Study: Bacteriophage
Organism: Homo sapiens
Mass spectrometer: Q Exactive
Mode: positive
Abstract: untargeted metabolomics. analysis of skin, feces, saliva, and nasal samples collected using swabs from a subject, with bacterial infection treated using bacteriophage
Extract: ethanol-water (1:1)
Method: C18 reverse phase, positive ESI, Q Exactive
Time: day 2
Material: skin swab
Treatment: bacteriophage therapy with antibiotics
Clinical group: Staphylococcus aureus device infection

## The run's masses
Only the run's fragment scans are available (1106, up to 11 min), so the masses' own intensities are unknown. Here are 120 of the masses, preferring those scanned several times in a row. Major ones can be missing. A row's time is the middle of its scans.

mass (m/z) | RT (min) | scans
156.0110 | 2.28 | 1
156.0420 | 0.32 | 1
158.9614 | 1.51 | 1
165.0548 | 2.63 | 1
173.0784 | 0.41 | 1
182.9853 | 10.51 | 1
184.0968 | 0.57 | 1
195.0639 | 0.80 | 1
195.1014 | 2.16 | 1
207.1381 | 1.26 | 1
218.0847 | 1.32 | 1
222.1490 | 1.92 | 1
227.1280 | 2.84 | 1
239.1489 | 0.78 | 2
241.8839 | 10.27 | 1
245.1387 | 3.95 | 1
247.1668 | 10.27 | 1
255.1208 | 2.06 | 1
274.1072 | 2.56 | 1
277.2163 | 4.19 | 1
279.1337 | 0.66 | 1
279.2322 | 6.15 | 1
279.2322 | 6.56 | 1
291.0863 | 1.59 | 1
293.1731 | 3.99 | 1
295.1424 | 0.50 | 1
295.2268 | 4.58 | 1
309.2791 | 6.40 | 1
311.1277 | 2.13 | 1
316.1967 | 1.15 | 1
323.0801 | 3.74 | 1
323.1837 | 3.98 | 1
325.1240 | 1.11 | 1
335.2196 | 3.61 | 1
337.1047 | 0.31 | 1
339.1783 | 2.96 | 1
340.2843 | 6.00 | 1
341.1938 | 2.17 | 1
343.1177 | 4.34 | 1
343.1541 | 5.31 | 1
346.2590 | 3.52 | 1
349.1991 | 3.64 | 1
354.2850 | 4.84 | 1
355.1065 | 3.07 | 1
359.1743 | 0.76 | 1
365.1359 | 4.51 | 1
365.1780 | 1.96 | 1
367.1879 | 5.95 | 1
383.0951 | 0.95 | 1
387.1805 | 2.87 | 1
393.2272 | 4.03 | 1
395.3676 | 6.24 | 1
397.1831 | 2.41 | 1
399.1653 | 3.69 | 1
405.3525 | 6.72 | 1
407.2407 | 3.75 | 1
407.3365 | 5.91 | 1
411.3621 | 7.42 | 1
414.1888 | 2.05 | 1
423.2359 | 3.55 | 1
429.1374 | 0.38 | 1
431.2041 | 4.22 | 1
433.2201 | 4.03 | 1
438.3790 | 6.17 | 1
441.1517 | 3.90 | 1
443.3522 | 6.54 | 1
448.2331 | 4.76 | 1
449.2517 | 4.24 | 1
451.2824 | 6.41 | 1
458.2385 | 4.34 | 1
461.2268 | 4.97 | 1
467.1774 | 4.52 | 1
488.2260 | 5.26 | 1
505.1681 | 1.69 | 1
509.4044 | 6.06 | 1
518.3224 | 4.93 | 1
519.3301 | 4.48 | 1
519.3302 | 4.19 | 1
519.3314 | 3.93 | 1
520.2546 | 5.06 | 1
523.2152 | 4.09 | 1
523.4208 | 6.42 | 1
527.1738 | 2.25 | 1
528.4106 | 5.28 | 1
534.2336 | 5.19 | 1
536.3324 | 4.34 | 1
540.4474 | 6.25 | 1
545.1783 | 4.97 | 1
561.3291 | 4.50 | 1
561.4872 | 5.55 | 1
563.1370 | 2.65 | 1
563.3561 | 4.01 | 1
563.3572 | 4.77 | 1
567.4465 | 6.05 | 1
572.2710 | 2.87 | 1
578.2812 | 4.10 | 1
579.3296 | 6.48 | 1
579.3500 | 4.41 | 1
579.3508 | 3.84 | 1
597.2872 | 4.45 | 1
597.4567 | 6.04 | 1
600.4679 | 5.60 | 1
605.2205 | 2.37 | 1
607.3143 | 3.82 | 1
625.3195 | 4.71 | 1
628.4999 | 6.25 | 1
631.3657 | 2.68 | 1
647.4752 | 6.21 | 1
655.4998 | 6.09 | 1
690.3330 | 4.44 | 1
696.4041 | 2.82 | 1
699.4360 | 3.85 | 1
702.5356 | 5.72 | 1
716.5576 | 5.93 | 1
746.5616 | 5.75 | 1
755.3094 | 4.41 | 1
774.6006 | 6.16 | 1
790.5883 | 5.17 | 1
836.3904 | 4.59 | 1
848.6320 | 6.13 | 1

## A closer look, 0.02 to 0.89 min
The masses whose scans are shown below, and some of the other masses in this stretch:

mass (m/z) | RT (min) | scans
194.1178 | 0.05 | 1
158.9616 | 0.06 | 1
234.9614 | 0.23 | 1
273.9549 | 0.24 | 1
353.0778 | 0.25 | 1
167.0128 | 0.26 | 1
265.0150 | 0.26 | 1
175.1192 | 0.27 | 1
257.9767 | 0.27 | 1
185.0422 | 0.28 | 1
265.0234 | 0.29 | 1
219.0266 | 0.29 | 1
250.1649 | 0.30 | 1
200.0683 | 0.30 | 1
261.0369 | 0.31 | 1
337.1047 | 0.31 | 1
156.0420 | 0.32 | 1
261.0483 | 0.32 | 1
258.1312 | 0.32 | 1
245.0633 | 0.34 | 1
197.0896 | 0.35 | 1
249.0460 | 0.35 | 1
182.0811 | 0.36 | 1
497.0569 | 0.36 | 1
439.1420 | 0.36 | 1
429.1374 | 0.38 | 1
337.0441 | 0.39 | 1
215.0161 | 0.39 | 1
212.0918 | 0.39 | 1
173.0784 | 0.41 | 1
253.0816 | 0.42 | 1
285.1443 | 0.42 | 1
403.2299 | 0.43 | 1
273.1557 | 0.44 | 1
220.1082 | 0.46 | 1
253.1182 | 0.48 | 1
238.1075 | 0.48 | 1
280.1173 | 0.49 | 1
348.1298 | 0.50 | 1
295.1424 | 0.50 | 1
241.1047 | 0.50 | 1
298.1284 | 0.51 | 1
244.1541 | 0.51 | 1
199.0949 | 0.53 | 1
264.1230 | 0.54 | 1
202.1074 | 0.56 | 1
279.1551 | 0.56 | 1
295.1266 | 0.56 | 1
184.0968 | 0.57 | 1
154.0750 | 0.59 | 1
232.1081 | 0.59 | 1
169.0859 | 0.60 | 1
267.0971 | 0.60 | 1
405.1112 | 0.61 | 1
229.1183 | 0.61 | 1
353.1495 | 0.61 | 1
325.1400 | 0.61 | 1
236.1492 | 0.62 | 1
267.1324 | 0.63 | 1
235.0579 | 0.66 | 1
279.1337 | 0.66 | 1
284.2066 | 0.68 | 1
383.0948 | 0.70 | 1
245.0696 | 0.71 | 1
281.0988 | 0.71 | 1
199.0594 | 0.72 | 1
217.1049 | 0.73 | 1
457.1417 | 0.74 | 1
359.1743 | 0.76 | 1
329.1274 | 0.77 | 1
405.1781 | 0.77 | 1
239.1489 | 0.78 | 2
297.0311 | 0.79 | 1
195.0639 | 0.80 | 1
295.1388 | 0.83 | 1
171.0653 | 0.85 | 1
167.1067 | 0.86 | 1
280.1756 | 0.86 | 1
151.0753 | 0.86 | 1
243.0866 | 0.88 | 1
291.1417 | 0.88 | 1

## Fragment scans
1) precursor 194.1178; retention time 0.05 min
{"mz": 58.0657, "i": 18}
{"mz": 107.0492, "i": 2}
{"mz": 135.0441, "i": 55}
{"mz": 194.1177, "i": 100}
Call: Likely formula C11H16NO2 ([M]+, ion C11H16NO2+). (p = 0.88).
Candidates for C11H16NO2 [M]+, with the chance of each: (4-carboxyphenyl)methyl-trimethylazanium, C[N+](C)(C)Cc1ccc(C(=O)O)cc1 52%; (3-carboxyphenyl)methyl-trimethylazanium, C[N+](C)(C)Cc1cccc(C(=O)O)c1 6%; other 42%
Peak formulas, by exact mass: 194.1177 C11H16NO2+ (precursor); 135.0441 C8H7O2+ (loss of C3H9N); 58.0657 C3H8N+

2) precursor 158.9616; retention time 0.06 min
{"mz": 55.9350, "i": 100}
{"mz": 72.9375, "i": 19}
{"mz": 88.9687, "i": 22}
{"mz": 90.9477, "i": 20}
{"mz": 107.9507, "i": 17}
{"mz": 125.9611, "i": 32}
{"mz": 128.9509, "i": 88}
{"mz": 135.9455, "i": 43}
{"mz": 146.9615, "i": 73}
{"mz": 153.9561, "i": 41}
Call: Likely salt cluster ion. (p = 0.80)

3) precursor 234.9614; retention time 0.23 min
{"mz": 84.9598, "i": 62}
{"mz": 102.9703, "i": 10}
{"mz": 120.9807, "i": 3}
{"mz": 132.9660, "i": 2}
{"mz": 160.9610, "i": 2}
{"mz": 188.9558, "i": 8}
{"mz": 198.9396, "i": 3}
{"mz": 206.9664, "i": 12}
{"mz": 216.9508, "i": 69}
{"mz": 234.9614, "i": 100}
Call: Likely inorganic or metal-containing ion. (p = 0.80)

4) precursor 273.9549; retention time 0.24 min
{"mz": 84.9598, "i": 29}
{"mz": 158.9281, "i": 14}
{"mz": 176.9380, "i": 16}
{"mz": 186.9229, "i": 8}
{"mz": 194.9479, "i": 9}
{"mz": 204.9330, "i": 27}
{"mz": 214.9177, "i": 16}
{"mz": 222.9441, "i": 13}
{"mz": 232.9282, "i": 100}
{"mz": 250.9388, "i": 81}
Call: Likely inorganic or metal-containing ion. (p = 0.80)

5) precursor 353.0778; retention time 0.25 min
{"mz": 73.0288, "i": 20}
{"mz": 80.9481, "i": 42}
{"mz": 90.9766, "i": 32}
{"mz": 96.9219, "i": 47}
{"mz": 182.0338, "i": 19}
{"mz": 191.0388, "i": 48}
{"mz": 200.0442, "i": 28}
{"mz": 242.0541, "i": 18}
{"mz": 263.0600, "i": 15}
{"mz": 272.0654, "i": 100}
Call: Small ions: 73.0288 C3H5O2+.

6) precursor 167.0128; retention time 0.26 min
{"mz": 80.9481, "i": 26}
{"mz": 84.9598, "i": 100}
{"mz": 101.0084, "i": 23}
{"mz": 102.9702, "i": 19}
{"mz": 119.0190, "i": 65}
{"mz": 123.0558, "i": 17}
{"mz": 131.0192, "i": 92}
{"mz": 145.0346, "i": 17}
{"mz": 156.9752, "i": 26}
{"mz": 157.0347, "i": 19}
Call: Likely metal adduct ion. (p = 0.66)

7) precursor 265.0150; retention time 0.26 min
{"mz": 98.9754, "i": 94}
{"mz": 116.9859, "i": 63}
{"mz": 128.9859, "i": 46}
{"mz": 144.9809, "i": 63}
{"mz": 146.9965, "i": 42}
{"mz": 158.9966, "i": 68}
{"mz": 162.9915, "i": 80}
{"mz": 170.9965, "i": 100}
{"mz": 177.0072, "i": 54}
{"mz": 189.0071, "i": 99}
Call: Likely calcium adduct ion: CaC12H10O3Na+. (p = 0.73)

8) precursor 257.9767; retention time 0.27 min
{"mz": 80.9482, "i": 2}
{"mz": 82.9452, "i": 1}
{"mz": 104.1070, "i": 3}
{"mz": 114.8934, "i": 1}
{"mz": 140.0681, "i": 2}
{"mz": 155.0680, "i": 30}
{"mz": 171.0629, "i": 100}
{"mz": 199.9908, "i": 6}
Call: Likely inorganic or metal-containing ion. A better scan would help confirm this. (p = 0.74)

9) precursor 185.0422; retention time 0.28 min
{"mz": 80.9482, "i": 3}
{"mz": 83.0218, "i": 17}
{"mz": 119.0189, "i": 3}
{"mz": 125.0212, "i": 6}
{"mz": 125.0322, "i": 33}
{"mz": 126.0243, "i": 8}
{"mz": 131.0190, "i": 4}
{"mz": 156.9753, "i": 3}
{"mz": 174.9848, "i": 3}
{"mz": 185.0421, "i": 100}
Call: Best ion formula, uncertain: C6H10NaO5+. This ion alone may not settle the call.

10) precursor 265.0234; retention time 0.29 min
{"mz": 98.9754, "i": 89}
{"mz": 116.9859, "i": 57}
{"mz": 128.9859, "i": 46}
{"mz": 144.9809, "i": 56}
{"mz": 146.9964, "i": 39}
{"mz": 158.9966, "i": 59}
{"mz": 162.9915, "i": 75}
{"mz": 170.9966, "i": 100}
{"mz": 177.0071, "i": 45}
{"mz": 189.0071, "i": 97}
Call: Likely calcium adduct ion: CaC7H13O8+. (p = 0.97)

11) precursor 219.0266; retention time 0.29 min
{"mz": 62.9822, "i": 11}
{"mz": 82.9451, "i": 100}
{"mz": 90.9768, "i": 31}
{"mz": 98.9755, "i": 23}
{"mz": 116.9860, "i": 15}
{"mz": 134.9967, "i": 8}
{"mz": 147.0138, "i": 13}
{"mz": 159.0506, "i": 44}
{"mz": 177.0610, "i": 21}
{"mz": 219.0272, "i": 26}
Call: Best ion formula, uncertain: C9H8NaO5+. This ion alone may not settle the call. Much of the strong signal is not assigned to this ion.

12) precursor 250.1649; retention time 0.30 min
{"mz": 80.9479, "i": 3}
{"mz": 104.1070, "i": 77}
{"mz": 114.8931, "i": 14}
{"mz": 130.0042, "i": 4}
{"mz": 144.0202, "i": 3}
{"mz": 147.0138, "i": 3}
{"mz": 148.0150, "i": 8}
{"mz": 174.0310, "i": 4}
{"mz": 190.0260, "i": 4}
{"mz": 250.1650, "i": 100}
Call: Best ion formula, uncertain: C11H24NO5+. (p = 0.59).
Candidates for C11H23NO5 [M+H]+, with the chance of each: 5-aminopentyl alpha-rhamnoside, CC1OC(OCCCCCN)C(O)C(O)C1O 14%; 6-(5-aminopentoxy)-2-(hydroxymethyl)oxane-3,4-diol, NCCCCCOC1CC(O)C(O)C(CO)O1 8%; other 78%
Peak formulas, by exact mass: 250.1650 C11H24NO5+ (precursor); 104.1070 C5H14NO+

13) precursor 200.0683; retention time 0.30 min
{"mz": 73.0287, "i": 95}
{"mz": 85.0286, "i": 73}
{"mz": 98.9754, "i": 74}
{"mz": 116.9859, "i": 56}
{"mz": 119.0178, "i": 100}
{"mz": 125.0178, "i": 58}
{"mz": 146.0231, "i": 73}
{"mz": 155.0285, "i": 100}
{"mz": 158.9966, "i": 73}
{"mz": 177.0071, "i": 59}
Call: Best ion formula, uncertain: C7H15KNO3+. This ion alone may not settle the call. Much of the strong signal is not assigned to this ion.

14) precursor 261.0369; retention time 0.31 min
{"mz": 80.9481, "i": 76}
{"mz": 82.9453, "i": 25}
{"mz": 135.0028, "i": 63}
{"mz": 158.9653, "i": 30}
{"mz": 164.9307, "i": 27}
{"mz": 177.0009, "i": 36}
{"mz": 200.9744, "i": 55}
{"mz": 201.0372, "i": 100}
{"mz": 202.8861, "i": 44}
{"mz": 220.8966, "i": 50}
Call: No annotation.

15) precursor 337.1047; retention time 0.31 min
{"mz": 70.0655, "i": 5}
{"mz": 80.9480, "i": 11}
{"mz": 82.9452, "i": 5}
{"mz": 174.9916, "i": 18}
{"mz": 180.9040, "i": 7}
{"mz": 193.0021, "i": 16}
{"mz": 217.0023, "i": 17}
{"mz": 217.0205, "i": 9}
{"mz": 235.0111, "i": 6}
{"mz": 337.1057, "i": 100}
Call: Small ions: 70.0655 C4H8N+. Often a marker: 70.0655 (proline immonium); isomers are possible.

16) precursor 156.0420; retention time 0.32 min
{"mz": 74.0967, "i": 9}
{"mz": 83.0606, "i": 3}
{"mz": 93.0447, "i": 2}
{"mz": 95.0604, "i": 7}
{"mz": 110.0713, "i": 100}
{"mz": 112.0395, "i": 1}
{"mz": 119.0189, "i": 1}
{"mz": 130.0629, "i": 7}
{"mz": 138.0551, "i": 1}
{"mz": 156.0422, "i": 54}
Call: Unassigned.

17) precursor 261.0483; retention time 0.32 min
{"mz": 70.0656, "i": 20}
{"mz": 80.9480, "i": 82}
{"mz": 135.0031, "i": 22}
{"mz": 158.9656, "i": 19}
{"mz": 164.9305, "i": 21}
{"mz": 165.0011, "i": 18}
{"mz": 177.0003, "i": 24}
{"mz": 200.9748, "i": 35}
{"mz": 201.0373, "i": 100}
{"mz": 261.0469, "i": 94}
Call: Small ions: 70.0656 C4H8N+. Often a marker: 70.0656 (proline immonium); isomers are possible.

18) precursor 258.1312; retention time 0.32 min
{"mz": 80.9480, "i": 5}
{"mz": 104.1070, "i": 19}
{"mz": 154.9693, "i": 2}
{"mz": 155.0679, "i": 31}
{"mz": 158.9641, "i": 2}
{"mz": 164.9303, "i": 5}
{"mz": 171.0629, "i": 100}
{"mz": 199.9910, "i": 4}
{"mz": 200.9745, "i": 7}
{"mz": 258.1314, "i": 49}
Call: Best ion formula, uncertain: C10H21NNaO5+. This ion alone may not settle the call. (p = 0.78).
Peak formulas, by exact mass: 258.1314 C10H21NNaO5+ (precursor); 171.0629 C6H12NaO4+ (loss of C4H9NO); 155.0679 C6H12NaO3+; 104.1070 C5H14NO+

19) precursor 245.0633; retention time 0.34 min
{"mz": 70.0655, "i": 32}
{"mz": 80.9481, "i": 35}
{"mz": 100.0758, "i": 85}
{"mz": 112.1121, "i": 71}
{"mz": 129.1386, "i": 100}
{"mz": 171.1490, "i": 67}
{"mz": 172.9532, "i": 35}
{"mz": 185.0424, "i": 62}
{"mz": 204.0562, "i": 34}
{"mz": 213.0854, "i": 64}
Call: Mass differences fit C2H4O2 to 185.0424. Small ions: 70.0655 C4H8N+. Often a marker: 70.0655 (proline immonium); isomers are possible.

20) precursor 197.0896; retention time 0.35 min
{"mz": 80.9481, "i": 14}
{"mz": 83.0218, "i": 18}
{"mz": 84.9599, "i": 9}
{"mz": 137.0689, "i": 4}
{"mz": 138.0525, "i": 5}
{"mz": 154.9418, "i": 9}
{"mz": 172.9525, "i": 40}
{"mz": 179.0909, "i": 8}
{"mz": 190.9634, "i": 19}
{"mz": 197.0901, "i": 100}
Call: Best ion formula, uncertain: C7H14N2NaO3+. This spectrum alone may not be enough to confirm it.

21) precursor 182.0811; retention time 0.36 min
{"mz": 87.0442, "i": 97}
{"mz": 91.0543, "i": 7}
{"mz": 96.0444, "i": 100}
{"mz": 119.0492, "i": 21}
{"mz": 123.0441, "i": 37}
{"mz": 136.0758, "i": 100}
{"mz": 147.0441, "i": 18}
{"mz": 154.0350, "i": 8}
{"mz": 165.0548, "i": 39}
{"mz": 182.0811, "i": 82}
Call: [M+H]+ of C9H11NO3, probably Tyrosine, NC(Cc1ccc(O)cc1)C(=O)O. (p = 0.89). Likely class: Carboxylic acids and derivatives.
Candidates for C9H11NO3 [M+H]+, with the chance of each: Tyrosine, NC(Cc1ccc(O)cc1)C(=O)O 89%; other 11%
Peak formulas, by exact mass: 182.0811 C9H12NO3+ (precursor); 165.0548 C9H9O3+ (loss of NH3); 147.0441 C9H7O2+ (loss of H2O + NH3); 136.0758 C8H10NO+ tyrosine immonium; 123.0441 C7H7O2+ (loss of C2H5NO); 119.0492 C8H7O+ (loss of CH5NO2); 96.0444 C5H6NO+ (loss of C4H6O2); 91.0543 C7H7+ benzyl/tropylium; 87.0442 C4H7O2+ (loss of C5H5NO)

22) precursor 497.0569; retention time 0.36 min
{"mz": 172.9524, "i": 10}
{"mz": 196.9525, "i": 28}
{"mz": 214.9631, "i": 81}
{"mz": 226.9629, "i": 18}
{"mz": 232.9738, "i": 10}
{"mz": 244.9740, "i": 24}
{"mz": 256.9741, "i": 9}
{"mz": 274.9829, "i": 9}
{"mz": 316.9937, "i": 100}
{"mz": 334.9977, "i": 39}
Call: Likely inorganic or metal-containing ion. (p = 0.80)

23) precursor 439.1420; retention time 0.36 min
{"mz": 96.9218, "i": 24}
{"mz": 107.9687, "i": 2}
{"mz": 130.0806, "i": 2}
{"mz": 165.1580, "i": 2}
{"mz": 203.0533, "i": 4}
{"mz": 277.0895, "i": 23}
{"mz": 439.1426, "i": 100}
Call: Likely formula C15H28O13 ([M+Na]+, ion C15H28NaO13+). (p = 0.94).
Peak formulas, by exact mass: 439.1426 C15H28NaO13+ (precursor); 277.0895 C9H18NaO8+; 203.0533 C6H12NaO6+

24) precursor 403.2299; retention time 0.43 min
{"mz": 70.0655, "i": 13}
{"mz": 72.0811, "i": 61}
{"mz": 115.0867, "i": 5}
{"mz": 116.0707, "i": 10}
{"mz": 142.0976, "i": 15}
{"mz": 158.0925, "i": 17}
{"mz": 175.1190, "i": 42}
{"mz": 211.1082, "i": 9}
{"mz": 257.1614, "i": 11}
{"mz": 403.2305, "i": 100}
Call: Likely formula C16H30N6O6 ([M+H]+, ion C16H31N6O6+). (p = 0.98). Likely class: Polypeptides.
Peak formulas, by exact mass: 403.2305 C16H31N6O6+ (precursor); 257.1614 C11H21N4O3+; 211.1082 C10H15N2O3+; 175.1190 C6H15N4O2+; 158.0925 C6H12N3O2+; 142.0976 C6H12N3O+; 116.0707 C5H10NO2+; 115.0867 C5H11N2O+; 72.0811 C4H10N+; 70.0655 C4H8N+

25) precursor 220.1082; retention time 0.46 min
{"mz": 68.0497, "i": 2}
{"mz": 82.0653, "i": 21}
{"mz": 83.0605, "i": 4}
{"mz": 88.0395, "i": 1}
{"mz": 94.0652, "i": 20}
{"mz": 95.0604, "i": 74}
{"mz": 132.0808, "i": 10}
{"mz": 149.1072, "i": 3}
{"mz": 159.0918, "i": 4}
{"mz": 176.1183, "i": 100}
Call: Likely formula C11H13N3O2 ([M+H]+, ion C11H14N3O2+). (p = 0.72).
Peak formulas, by exact mass: 176.1183 C10H14N3+ (loss of CO2); 159.0918 C10H11N2+ (loss of CH3NO2); 132.0808 C9H10N+ (loss of C2H4N2O2); 95.0604 C5H7N2+; 94.0652 C6H8N+; 83.0605 C4H7N2+; 82.0653 C5H8N+

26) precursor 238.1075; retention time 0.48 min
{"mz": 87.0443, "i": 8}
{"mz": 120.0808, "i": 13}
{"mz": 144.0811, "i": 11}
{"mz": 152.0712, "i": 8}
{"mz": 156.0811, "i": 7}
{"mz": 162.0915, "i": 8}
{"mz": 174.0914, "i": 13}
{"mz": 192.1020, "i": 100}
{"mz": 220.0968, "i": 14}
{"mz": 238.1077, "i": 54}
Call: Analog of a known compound (O=C(O)C(Cc1ccccc1)NCC(O)CO); mass difference -2.0157, -H2. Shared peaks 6, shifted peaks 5. So [M+H]+ of C12H15NO4. The scaffold is a hypothesis.
Peak formulas, by exact mass: 238.1077 C12H16NO4+ (precursor); 220.0968 C12H14NO3+ (loss of H2O); 192.1020 C11H14NO2+ (loss of CH2O2); 174.0914 C11H12NO+ (loss of CH2O2 + H2O); 156.0811 C11H10N+; 144.0811 C10H10N+ (loss of C2H6O4); 120.0808 C8H10N+

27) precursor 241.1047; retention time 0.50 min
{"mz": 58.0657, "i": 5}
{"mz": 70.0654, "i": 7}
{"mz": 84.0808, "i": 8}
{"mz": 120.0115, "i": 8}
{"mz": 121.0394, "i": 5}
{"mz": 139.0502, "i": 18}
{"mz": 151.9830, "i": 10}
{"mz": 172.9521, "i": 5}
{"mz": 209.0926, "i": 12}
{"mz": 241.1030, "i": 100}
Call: Small ions: 121.0394 C6H5N2O+, 84.0808 C5H10N+, 70.0654 C4H8N+, 58.0657 C3H8N+. Often a marker: 84.0808 (lysine or pipecolate immonium), 70.0654 (proline immonium); isomers are possible.

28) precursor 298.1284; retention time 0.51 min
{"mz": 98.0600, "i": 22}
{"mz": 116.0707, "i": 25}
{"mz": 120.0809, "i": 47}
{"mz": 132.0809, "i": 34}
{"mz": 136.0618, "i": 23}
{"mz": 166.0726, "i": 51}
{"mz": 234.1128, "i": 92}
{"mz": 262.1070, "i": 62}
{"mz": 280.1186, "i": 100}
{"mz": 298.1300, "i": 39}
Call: Likely formula C14H19NO6 ([M+H]+, ion C14H20NO6+). (p = 0.93). Likely class: Carboxylic acids and derivatives.
Candidates for C14H19NO6 [M+H]+, with the chance of each: O=C(O)C(Cc1ccccc1)NCC(=O)C(O)C(O)CO 17%; O=C(O)C(Cc1ccccc1)NCC1(O)OCC(O)C1O 14%; other 69%
Peak formulas, by exact mass: 298.1300 C14H20NO6+ (precursor); 280.1186 C14H18NO5+ (loss of H2O); 262.1070 C14H16NO4+ (loss of 2 H2O); 234.1128 C13H16NO3+ (loss of CH2O2 + H2O); 132.0809 C9H10N+; 120.0809 C8H10N+; 116.0707 C5H10NO2+; 98.0600 C5H8NO+

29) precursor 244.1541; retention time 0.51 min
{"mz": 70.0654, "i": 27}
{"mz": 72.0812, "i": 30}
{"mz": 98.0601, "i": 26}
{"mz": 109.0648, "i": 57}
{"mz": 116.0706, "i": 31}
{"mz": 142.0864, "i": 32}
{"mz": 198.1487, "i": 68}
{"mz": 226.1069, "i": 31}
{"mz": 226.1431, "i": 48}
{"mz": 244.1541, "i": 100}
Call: Composition C12H22NO4+; not identified further. (p = 0.99).
Peak formulas, by exact mass: 244.1541 C12H22NO4+ (precursor); 226.1431 C12H20NO3+ (loss of H2O); 198.1487 C11H20NO2+ (loss of CH2O2); 142.0864 C7H12NO2+; 116.0706 C5H10NO2+; 109.0648 C7H9O+; 98.0601 C5H8NO+; 72.0812 C4H10N+; 70.0654 C4H8N+

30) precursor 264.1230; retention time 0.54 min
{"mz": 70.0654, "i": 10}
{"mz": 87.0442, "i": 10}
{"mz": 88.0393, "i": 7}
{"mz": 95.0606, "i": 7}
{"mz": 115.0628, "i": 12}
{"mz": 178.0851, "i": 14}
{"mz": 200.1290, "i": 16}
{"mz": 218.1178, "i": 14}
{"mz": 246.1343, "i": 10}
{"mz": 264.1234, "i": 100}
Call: Likely formula C14H17NO4 ([M+H]+, ion C14H18NO4+). (p = 0.86).
Peak formulas, by exact mass: 264.1234 C14H18NO4+ (precursor); 218.1178 C13H16NO2+ (loss of CH2O2); 88.0393 C3H6NO2+; 87.0442 C4H7O2+; 70.0654 C4H8N+

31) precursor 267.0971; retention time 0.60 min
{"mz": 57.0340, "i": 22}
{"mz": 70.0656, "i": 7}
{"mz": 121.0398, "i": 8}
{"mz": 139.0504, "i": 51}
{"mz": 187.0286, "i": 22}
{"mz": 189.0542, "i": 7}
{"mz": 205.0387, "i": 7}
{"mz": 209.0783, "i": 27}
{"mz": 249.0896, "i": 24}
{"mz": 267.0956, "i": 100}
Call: Mass differences fit C6H10O4 to 121.0398. Small ions: 139.0504 C6H7N2O2+, 70.0656 C4H8N+, 57.0340 C3H5O+.

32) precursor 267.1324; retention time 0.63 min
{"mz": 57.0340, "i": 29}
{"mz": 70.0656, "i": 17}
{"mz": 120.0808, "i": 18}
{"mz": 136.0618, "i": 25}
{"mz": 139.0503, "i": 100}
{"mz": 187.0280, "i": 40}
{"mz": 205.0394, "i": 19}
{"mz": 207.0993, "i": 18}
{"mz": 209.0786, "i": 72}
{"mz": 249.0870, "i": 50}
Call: Small ions: 139.0503 C6H7N2O2+, 136.0618 C5H6N5+, 120.0808 C8H10N+, 70.0656 C4H8N+, 57.0340 C3H5O+. Often a marker: 136.0618 (protonated adenine), 120.0808 (phenylalanine immonium), 70.0656 (proline immonium); isomers are possible.

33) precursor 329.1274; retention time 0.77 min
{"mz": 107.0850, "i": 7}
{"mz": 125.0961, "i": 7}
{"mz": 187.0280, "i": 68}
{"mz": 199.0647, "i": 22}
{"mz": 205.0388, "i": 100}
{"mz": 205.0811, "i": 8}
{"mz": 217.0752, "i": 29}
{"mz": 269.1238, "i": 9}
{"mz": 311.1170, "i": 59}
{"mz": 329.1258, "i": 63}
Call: Mass differences fit H2O to 311.1170. Small ions: 125.0961 C8H13O+.

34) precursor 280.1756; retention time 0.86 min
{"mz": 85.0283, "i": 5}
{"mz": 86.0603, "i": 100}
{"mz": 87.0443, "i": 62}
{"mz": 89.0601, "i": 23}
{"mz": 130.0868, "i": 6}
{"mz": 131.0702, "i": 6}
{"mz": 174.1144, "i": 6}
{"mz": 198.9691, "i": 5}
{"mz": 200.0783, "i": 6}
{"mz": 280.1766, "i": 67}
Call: Composition C12H26NO6+; not identified further. (p = 0.96).
Peak formulas, by exact mass: 280.1766 C12H26NO6+ (precursor); 131.0702 C6H11O3+; 130.0868 C6H12NO2+; 89.0601 C4H9O2+; 87.0443 C4H7O2+; 86.0603 C4H8NO+; 85.0283 C4H5O2+

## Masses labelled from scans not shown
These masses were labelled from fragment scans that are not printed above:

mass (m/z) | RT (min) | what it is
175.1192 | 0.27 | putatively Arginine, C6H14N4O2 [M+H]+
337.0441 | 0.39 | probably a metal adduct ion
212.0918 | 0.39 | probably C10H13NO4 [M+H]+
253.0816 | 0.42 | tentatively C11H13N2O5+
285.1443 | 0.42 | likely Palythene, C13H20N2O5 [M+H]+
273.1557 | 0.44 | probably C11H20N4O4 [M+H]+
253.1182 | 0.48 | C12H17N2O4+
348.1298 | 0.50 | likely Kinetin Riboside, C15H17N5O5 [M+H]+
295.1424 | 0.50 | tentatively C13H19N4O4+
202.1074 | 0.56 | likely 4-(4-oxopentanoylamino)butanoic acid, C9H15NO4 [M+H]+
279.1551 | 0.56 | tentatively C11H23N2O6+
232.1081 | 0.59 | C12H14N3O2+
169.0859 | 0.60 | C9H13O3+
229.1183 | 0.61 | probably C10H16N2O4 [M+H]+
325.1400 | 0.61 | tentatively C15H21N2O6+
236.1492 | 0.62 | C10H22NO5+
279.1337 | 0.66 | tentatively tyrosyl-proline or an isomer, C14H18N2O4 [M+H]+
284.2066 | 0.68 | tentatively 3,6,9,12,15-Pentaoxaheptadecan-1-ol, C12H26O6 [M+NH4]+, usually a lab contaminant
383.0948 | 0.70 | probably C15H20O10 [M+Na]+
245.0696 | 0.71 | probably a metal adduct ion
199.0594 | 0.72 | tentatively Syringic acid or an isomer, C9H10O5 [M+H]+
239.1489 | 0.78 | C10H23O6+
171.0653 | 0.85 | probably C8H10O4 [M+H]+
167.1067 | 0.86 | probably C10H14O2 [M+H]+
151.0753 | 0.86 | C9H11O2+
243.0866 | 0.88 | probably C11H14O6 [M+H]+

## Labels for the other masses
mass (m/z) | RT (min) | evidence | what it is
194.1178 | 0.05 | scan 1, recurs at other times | probably C11H16NO2 [M]+ (perhaps background, or a peak's tail)
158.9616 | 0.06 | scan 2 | probably a salt cluster ion
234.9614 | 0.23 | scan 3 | probably an inorganic or metal-containing ion
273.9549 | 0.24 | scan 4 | probably an inorganic or metal-containing ion
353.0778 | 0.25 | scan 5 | unlabelled
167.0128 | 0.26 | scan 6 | probably a metal adduct ion
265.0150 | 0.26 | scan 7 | probably a calcium adduct ion
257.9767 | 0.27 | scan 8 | probably an inorganic or metal-containing ion
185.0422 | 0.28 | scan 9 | tentatively C6H10NaO5+
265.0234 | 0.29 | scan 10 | probably a calcium adduct ion
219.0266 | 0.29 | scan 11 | tentatively C9H8NaO5+ (the spectrum may be mixed)
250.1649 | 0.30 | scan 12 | tentatively C11H24NO5+
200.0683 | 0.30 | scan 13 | tentatively C7H15KNO3+ (the spectrum may be mixed)
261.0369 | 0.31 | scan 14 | unlabelled
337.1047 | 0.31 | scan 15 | unlabelled
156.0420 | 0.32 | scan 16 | unlabelled
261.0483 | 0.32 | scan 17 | unlabelled
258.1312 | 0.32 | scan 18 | tentatively C10H21NNaO5+
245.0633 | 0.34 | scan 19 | unlabelled
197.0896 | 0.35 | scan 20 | tentatively C7H14N2NaO3+
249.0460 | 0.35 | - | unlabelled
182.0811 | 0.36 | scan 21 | likely Tyrosine, C9H11NO3 [M+H]+
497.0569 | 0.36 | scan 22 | probably an inorganic or metal-containing ion
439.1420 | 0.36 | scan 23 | probably C15H28O13 [M+Na]+
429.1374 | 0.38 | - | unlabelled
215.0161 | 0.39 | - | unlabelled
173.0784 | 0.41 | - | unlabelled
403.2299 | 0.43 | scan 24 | probably C16H30N6O6 [M+H]+
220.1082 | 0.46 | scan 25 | probably C11H13N3O2 [M+H]+
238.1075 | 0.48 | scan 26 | probably C12H15NO4 [M+H]+
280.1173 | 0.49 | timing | probably [M+H-H2O]+ of the molecule that gives 298.1284 (C14H19NO6)
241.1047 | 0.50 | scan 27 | unlabelled
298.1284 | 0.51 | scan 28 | probably C14H19NO6 [M+H]+
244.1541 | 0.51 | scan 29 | C12H22NO4+
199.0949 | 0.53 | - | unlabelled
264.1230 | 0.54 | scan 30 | probably C14H17NO4 [M+H]+
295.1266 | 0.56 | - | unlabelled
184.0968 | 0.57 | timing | probably [M+H-H2O]+ of the molecule that gives 202.1074 (likely 4-(4-oxopentanoylamino)butanoic acid)
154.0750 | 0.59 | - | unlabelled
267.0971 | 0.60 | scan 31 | unlabelled
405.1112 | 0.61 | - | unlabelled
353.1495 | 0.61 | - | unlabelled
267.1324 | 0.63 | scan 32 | unlabelled
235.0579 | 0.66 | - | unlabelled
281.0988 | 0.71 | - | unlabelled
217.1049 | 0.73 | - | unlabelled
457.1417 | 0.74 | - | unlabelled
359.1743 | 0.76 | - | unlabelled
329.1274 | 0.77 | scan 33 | unlabelled
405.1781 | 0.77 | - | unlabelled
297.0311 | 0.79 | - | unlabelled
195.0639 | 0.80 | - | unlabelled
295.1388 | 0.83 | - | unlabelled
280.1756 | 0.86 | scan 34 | C12H26NO6+
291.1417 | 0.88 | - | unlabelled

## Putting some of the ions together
- At 0.51 min, 2 masses probably come from one molecule, C14H19NO6: 298.1284 [M+H]+ and 280.1173 [M+H-H2O]+.
- At 0.56 min, 2 masses probably come from one molecule, likely 4-(4-oxopentanoylamino)butanoic acid (C9H15NO4): 202.1074 [M+H]+ and 184.0968 [M+H-H2O]+.